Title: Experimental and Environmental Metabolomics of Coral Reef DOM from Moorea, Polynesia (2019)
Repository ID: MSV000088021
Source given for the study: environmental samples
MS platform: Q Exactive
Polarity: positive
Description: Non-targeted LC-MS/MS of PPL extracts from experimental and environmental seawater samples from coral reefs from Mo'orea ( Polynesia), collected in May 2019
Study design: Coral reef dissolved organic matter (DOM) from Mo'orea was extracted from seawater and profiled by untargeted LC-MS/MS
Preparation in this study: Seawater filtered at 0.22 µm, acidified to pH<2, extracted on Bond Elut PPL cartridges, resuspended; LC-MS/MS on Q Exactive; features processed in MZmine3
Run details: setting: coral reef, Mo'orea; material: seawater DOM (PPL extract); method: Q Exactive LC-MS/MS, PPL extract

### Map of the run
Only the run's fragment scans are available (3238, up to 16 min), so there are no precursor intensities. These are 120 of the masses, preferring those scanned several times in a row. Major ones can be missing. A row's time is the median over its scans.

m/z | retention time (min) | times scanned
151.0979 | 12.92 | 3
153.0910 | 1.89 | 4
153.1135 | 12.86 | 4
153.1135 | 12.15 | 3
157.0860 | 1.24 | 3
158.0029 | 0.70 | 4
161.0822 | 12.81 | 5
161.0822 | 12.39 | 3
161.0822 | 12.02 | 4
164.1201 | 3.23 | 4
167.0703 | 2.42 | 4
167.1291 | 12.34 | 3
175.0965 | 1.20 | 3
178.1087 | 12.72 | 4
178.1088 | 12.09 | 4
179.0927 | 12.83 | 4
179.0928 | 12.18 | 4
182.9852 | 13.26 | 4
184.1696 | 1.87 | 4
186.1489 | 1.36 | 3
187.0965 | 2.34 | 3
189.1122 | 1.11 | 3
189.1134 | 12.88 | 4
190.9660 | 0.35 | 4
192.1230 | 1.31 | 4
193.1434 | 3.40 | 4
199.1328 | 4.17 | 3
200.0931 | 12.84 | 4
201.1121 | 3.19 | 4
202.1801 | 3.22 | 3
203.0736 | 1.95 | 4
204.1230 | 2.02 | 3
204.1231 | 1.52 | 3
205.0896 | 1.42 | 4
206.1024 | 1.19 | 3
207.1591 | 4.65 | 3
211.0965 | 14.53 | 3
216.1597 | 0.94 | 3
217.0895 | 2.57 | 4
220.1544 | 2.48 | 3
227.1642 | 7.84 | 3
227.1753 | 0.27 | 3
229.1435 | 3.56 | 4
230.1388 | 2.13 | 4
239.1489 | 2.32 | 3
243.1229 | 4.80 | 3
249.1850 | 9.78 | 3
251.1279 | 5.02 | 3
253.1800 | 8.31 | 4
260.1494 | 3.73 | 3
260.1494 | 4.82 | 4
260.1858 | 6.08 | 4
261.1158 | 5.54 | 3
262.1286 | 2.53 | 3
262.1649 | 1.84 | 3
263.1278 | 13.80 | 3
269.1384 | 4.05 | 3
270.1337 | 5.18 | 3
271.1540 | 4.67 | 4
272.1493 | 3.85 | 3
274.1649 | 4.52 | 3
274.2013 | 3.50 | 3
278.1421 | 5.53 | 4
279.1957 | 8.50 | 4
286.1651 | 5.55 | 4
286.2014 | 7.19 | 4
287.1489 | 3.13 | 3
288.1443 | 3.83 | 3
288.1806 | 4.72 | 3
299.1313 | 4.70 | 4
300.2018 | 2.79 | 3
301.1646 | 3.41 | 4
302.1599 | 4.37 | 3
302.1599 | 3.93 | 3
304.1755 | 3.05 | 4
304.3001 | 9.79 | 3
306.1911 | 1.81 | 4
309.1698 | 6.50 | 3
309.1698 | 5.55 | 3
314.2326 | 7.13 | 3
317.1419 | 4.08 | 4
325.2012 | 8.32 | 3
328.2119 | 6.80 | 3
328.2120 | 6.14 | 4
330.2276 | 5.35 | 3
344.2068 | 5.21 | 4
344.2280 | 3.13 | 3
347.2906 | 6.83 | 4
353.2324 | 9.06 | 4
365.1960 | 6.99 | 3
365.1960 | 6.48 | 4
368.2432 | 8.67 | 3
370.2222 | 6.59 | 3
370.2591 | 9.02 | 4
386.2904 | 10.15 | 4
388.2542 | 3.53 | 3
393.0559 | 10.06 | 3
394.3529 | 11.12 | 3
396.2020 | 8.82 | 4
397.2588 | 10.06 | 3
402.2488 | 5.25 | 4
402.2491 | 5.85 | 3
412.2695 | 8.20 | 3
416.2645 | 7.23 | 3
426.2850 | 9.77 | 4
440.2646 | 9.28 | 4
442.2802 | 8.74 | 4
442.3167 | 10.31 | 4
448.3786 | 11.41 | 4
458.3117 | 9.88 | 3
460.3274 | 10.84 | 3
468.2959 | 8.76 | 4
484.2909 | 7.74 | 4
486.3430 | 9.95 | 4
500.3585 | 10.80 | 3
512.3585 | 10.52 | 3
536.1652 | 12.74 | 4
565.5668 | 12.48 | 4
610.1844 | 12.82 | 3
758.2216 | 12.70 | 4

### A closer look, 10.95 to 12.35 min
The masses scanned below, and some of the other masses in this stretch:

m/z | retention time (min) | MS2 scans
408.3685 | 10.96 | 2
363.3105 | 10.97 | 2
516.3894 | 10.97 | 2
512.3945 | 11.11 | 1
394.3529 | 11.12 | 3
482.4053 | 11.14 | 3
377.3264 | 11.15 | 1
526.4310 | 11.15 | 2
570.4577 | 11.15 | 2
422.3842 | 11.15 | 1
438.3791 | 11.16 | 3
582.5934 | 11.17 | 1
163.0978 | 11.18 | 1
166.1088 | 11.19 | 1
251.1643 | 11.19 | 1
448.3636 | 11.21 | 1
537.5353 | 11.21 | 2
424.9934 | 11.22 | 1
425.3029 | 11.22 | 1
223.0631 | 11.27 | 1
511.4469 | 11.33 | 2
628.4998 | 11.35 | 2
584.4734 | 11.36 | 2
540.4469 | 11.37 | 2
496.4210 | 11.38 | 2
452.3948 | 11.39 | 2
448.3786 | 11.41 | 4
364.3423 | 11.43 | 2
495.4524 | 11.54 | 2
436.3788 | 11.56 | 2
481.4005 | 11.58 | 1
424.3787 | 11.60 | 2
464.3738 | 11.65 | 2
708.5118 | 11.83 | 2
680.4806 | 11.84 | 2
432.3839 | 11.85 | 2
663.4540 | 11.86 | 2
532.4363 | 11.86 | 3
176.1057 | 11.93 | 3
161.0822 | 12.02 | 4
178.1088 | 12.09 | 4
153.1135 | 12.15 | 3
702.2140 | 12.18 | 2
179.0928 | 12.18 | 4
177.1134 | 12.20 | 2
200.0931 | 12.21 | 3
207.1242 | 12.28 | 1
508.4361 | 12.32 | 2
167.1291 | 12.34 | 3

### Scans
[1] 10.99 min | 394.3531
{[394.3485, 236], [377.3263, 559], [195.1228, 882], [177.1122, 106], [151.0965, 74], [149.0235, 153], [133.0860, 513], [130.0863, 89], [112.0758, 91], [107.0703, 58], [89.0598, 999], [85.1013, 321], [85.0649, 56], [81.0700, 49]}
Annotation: Likely formula C21H44O5 ([M+NH4]+, ion C21H48NO5+). Confidence 0.90. Class: Organooxygen compounds.
Possible structures for C21H44O5 [M+NH4]+ (probability):
  2-[2-[2-(2-tridecoxyethoxy)ethoxy]ethoxy]ethanol, CCCCCCCCCCCCCOCCOCCOCCOCCO, p=13%
  2-[2-[2-(2-tridecan-7-yloxyethoxy)ethoxy]ethoxy]ethanol, CCCCCCC(CCCCCC)OCCOCCOCCOCCO, p=6%
  CCCCCCCCCCCC(C)OCCOCCOCCOCCO (in silico), p=4%
  not listed, p=77%
Peak assignments:
  394.3485: precursor
  377.3263: C21H45O5+ (NH3 lost)
  195.1228: C8H19O5+
  107.0703: C4H11O3+
  85.1013: C6H13+
  85.0649: C5H9O+
  81.0700: C6H9+

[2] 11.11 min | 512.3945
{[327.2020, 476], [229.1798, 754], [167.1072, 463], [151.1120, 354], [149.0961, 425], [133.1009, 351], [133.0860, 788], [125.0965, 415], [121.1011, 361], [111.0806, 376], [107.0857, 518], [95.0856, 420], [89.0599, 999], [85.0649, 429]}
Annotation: Best ion formula, uncertain: C29H54NO6+. Confidence 0.72.
Peak assignments:
  229.1798: C13H25O3+
  111.0806: C7H11O+
  107.0857: C8H11+
  95.0856: C7H11+
  85.0649: C5H9O+

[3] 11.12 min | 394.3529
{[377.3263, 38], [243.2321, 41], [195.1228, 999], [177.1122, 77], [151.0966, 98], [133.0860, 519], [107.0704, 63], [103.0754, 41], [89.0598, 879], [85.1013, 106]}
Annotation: Likely formula C21H44O5 ([M+NH4]+, ion C21H48NO5+). Confidence 0.98. Class: Organooxygen compounds.
Possible structures for C21H44O5 [M+NH4]+ (probability):
  2-[2-[2-(2-tridecoxyethoxy)ethoxy]ethoxy]ethanol, CCCCCCCCCCCCCOCCOCCOCCOCCO, p=13%
  2-[2-[2-(2-tridecan-7-yloxyethoxy)ethoxy]ethoxy]ethanol, CCCCCCC(CCCCCC)OCCOCCOCCOCCO, p=6%
  CCCCCCCCCCCC(C)OCCOCCOCCOCCO (in silico), p=4%
  not listed, p=77%
Peak assignments:
  195.1228: C8H19O5+
  107.0704: C4H11O3+
  103.0754: C5H11O2+
  85.1013: C6H13+

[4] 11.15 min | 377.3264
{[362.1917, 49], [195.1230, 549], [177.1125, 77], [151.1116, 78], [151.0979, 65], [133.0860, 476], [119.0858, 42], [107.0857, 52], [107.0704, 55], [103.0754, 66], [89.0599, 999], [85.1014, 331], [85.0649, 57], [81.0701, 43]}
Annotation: Elutes with scan 1, and the two masses fit one molecule, C21H44O5, as [M+NH4]+ there and [M+H]+ here. [M+H]+ of C21H44O5; a weak lead is 2-[2-[2-(2-tridecoxyethoxy)ethoxy]ethoxy]ethanol, CCCCCCCCCCCCCOCCOCCOCCOCCO or something close to it. Confidence 0.60. Class: Organooxygen compounds.
Peak assignments:
  195.1230: C8H19O5+
  119.0858: C9H11+
  107.0857: C8H11+
  107.0704: C4H11O3+
  103.0754: C5H11O2+
  85.1014: C6H13+
  85.0649: C5H9O+
  81.0701: C6H9+

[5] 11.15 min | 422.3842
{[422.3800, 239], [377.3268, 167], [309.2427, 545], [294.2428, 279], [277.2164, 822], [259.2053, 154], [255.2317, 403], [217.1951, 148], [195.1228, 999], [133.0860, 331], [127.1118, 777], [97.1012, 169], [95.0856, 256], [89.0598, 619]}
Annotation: Likely formula C23H48O5 ([M+NH4]+, ion C23H52NO5+). Confidence 0.70.
Possible structures for C23H48O5 [M+NH4]+ (probability):
  2-[2-[2-(2-pentadecoxyethoxy)ethoxy]ethoxy]ethanol, CCCCCCCCCCCCCCCOCCOCCOCCOCCO, p=27%
  not listed, p=73%
Peak assignments:
  422.3800: precursor
  377.3268: C21H45O5+ (C2H7N lost)
  217.1951: C16H25+
  195.1228: C8H19O5+
  127.1118: C8H15O+
  97.1012: C7H13+
  95.0856: C7H11+

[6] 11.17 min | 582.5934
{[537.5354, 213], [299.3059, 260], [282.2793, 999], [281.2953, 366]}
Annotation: Likely formula C36H72N2O2 ([M+NH4]+, ion C36H76N3O2+). Confidence 0.76.
Possible structures for C36H72N2O2 [M+NH4]+ (probability):
  N-[2-(hexadecanoylamino)ethyl]octadecanamide, CCCCCCCCCCCCCCCCCC(=O)NCCNC(=O)CCCCCCCCCCCCCCC, p=61%
  not listed, p=39%
Peak assignments:
  537.5354: C34H69N2O2+ (C2H7N lost)
  299.3059: C18H39N2O+
  282.2793: C18H36NO+
  281.2953: C18H37N2+

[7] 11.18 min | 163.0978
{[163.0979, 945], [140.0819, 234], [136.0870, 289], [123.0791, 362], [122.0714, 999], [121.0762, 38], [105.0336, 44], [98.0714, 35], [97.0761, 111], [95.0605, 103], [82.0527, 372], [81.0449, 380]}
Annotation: Composition C8H11N4+; not identified further. Confidence 1.00.
Peak assignments:
  163.0979: precursor
  136.0870: C7H10N3+ (HCN lost)
  122.0714: C6H8N3+ (C2H3N lost)
  97.0761: C5H9N2+ (C3H2N2 lost)
  95.0605: C5H7N2+ (C3H4N2 lost)
  81.0449: C4H5N2+ (C4H6N2 lost)

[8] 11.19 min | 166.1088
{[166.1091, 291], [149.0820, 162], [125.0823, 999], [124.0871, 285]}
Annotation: Composition C7H12N5+; not identified further. Confidence 1.00.
Peak assignments:
  166.1091: precursor
  149.0820: C7H9N4+ (NH3 lost)
  125.0823: C5H9N4+ (C2H3N lost)
  124.0871: C6H10N3+ (CH2N2 lost)

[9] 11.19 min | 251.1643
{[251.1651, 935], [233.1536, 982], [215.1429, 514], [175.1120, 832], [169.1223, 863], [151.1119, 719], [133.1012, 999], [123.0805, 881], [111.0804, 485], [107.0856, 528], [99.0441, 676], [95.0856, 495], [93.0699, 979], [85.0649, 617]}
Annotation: Composition C15H23O3+; not identified further. Confidence 1.00.
Peak assignments:
  251.1651: precursor
  233.1536: C15H21O2+ (H2O lost)
  215.1429: C15H19O+ (2 H2O lost)
  175.1120: C12H15O+ (C3H8O2 lost)
  169.1223: C10H17O2+ (C5H6O lost)
  111.0804: C7H11O+
  107.0856: C8H11+
  99.0441: C5H7O2+
  95.0856: C7H11+
  93.0699: C7H9+
  85.0649: C5H9O+

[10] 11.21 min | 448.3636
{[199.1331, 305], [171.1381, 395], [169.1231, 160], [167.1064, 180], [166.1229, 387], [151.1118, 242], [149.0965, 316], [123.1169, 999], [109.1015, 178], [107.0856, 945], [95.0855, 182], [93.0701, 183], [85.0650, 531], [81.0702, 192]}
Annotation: Composition C24H50NO6+; not identified further. This scan alone may not settle the call. Confidence 0.97.
Peak assignments:
  199.1331: C11H19O3+
  171.1381: C10H19O2+
  169.1231: C10H17O2+
  166.1229: C10H16NO+
  123.1169: C9H15+
  109.1015: C8H13+
  107.0856: C8H11+
  95.0855: C7H11+
  93.0701: C7H9+
  85.0650: C5H9O+
  81.0702: C6H9+

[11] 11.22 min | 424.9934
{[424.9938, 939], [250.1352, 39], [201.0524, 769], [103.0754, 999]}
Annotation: Low-mass fragments fit 103.0754 C5H11O2+. Ranked ion formulas (unconfirmed): C15H14KO10S+, score 0.12.

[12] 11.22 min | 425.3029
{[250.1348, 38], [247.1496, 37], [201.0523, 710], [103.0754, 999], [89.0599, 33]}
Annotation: Composition C26H42NaO3+; not identified further. Another ion of the same compound would help confirm this. Confidence 0.91.
Peak assignments:
  201.0523: C10H10NaO3+
  103.0754: C5H11O2+

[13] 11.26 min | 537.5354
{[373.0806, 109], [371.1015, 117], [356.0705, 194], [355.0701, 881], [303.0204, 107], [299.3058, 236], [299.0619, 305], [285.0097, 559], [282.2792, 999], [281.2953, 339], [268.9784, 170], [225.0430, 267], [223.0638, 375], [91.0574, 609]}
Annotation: [M+H]+ of C34H68N2O2; a weak lead is N-[2-(hexadecanoylamino)ethyl]hexadecanamide, CCCCCCCCCCCCCCCC(=O)NCCNC(=O)CCCCCCCCCCCCCCC or something close to it. Some main peaks are unassigned, so the spectrum may be mixed.

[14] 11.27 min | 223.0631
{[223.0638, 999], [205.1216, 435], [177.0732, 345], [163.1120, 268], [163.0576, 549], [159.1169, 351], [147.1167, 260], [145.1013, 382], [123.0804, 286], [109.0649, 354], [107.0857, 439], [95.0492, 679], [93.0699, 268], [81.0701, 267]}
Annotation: Low-mass fragments fit 109.0649 C7H9O+, 107.0857 C8H11+, 95.0492 C6H7O+, 93.0699 C7H9+, 81.0701 C6H9+.

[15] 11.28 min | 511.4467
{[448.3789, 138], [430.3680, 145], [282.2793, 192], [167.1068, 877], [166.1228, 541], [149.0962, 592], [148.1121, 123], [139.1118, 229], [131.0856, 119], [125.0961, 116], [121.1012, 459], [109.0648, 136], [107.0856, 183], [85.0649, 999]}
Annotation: Best ion formula, uncertain: C30H59N2O4+. Confidence 0.65.
Peak assignments:
  448.3789: C28H50NO3+
  430.3680: C28H48NO2+
  282.2793: C18H36NO+
  166.1228: C10H16NO+
  148.1121: C10H14N+
  139.1118: C9H15O+
  109.0648: C7H9O+
  107.0856: C8H11+
  85.0649: C5H9O+

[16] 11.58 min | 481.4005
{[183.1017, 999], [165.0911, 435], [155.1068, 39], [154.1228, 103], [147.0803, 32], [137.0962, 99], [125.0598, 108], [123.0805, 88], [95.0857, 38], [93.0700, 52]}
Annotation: Best ion formula, uncertain: C28H53N2O4+. Another ion of the same compound would help confirm this. Confidence 0.86.
Peak assignments:
  183.1017: C10H15O3+
  154.1228: C9H16NO+
  93.0700: C7H9+

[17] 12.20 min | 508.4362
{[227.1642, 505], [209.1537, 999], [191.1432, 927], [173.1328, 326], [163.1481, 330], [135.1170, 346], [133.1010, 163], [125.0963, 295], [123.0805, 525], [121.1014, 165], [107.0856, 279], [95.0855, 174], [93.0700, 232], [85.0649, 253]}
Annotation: Composition C31H58NO4+; not identified further. Confidence 1.00.
Peak assignments:
  227.1642: C13H23O3+
  209.1537: C13H21O2+
  191.1432: C13H19O+
  173.1328: C13H17+
  163.1481: C12H19+
  135.1170: C10H15+
  107.0856: C8H11+
  95.0855: C7H11+
  93.0700: C7H9+
  85.0649: C5H9O+

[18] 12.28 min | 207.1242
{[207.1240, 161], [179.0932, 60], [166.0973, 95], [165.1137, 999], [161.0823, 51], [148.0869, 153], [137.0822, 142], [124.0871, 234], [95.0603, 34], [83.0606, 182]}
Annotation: Likely formula C10H14N4O ([M+H]+, ion C10H15N4O+). Confidence 0.77.
Peak assignments:
  207.1240: precursor
  179.0932: C8H11N4O+ (C2H4 lost)
  166.0973: C8H12N3O+ (C2H3N lost)
  165.1137: C8H13N4+ (C2H2O lost)
  161.0823: C8H9N4+ (C2H6O lost)
  148.0869: C8H10N3+ (C2H5NO lost)
  137.0822: C6H9N4+ (C4H6O lost)
  124.0871: C6H10N3+ (C4H5NO lost)
  83.0606: C4H7N2+

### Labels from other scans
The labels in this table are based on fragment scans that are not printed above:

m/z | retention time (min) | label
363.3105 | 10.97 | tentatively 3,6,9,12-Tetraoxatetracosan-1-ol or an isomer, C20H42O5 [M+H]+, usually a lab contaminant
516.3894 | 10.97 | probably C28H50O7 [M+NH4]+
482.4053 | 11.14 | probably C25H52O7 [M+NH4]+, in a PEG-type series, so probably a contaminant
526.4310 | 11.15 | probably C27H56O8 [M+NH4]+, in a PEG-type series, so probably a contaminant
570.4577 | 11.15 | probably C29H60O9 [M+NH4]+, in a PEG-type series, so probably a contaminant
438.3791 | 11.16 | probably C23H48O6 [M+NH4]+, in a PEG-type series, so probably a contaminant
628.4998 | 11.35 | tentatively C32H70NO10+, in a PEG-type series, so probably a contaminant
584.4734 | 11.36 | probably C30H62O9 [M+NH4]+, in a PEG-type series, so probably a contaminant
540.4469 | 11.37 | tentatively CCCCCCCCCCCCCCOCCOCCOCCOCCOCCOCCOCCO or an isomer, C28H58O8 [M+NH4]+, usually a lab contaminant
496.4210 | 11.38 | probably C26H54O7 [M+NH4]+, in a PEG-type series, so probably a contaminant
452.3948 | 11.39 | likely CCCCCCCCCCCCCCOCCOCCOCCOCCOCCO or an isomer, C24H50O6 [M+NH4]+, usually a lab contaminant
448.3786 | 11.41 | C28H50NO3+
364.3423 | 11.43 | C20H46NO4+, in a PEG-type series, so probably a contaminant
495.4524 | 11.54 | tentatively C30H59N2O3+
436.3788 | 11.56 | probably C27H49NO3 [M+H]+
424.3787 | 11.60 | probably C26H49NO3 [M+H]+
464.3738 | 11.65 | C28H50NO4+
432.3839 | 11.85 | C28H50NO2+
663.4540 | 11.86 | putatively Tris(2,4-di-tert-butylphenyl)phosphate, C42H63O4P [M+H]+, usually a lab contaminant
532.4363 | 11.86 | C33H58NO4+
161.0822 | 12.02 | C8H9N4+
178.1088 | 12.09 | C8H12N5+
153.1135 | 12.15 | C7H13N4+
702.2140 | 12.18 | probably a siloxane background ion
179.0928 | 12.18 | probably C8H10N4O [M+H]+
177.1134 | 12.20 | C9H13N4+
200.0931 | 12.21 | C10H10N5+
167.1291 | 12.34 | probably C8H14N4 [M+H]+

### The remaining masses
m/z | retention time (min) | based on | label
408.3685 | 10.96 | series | likely an ethoxylated polymer, one of a series 44.026 Da apart in neutral mass
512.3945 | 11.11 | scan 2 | tentatively C29H54NO6+
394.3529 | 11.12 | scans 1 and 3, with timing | probably [M+NH4]+ of the molecule that gives 377.3264 (C21H44O5), usually a lab contaminant
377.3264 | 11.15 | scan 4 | tentatively 2-[2-[2-(2-tridecoxyethoxy)ethoxy]ethoxy]ethanol or an isomer, C21H44O5 [M+H]+, usually a lab contaminant
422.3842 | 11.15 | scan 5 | probably C23H48O5 [M+NH4]+
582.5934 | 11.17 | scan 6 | probably C36H72N2O2 [M+NH4]+
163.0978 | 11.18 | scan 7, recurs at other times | C8H11N4+ (perhaps background, or a peak's tail)
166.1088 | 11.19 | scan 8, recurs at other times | C7H12N5+ (perhaps background, or a peak's tail)
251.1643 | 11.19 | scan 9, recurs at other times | C15H23O3+ (perhaps background, or a peak's tail)
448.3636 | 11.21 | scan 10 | probably C24H50NO6+
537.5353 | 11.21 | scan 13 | tentatively N-[2-(hexadecanoylamino)ethyl]hexadecanamide or an isomer, C34H68N2O2 [M+H]+ (the spectrum may be mixed), usually a lab contaminant
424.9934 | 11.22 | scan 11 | unknown
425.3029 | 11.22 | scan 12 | probably C26H42NaO3+
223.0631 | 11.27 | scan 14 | unknown
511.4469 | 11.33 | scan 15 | tentatively C30H59N2O4+
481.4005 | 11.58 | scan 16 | tentatively C28H53N2O4+
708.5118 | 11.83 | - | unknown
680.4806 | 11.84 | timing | probably [M+NH4]+ of the molecule that gives 663.4540 (putatively Tris(2,4-di-tert-butylphenyl)phosphate), usually a lab contaminant
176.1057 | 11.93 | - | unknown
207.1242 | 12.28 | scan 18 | probably C10H14N4O [M+H]+
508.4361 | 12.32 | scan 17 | C31H58NO4+

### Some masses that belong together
- At 11.15 min, 2 masses probably come from one molecule, tentatively 2-[2-[2-(2-tridecoxyethoxy)ethoxy]ethoxy]ethanol or an isomer (C21H44O5), usually a lab contaminant: 377.3264 [M+H]+ and 394.3529 [M+NH4]+.
- At 11.86 min, 2 masses probably come from one molecule, putatively Tris(2,4-di-tert-butylphenyl)phosphate (C42H63O4P), usually a lab contaminant: 663.4540 [M+H]+ and 680.4806 [M+NH4]+.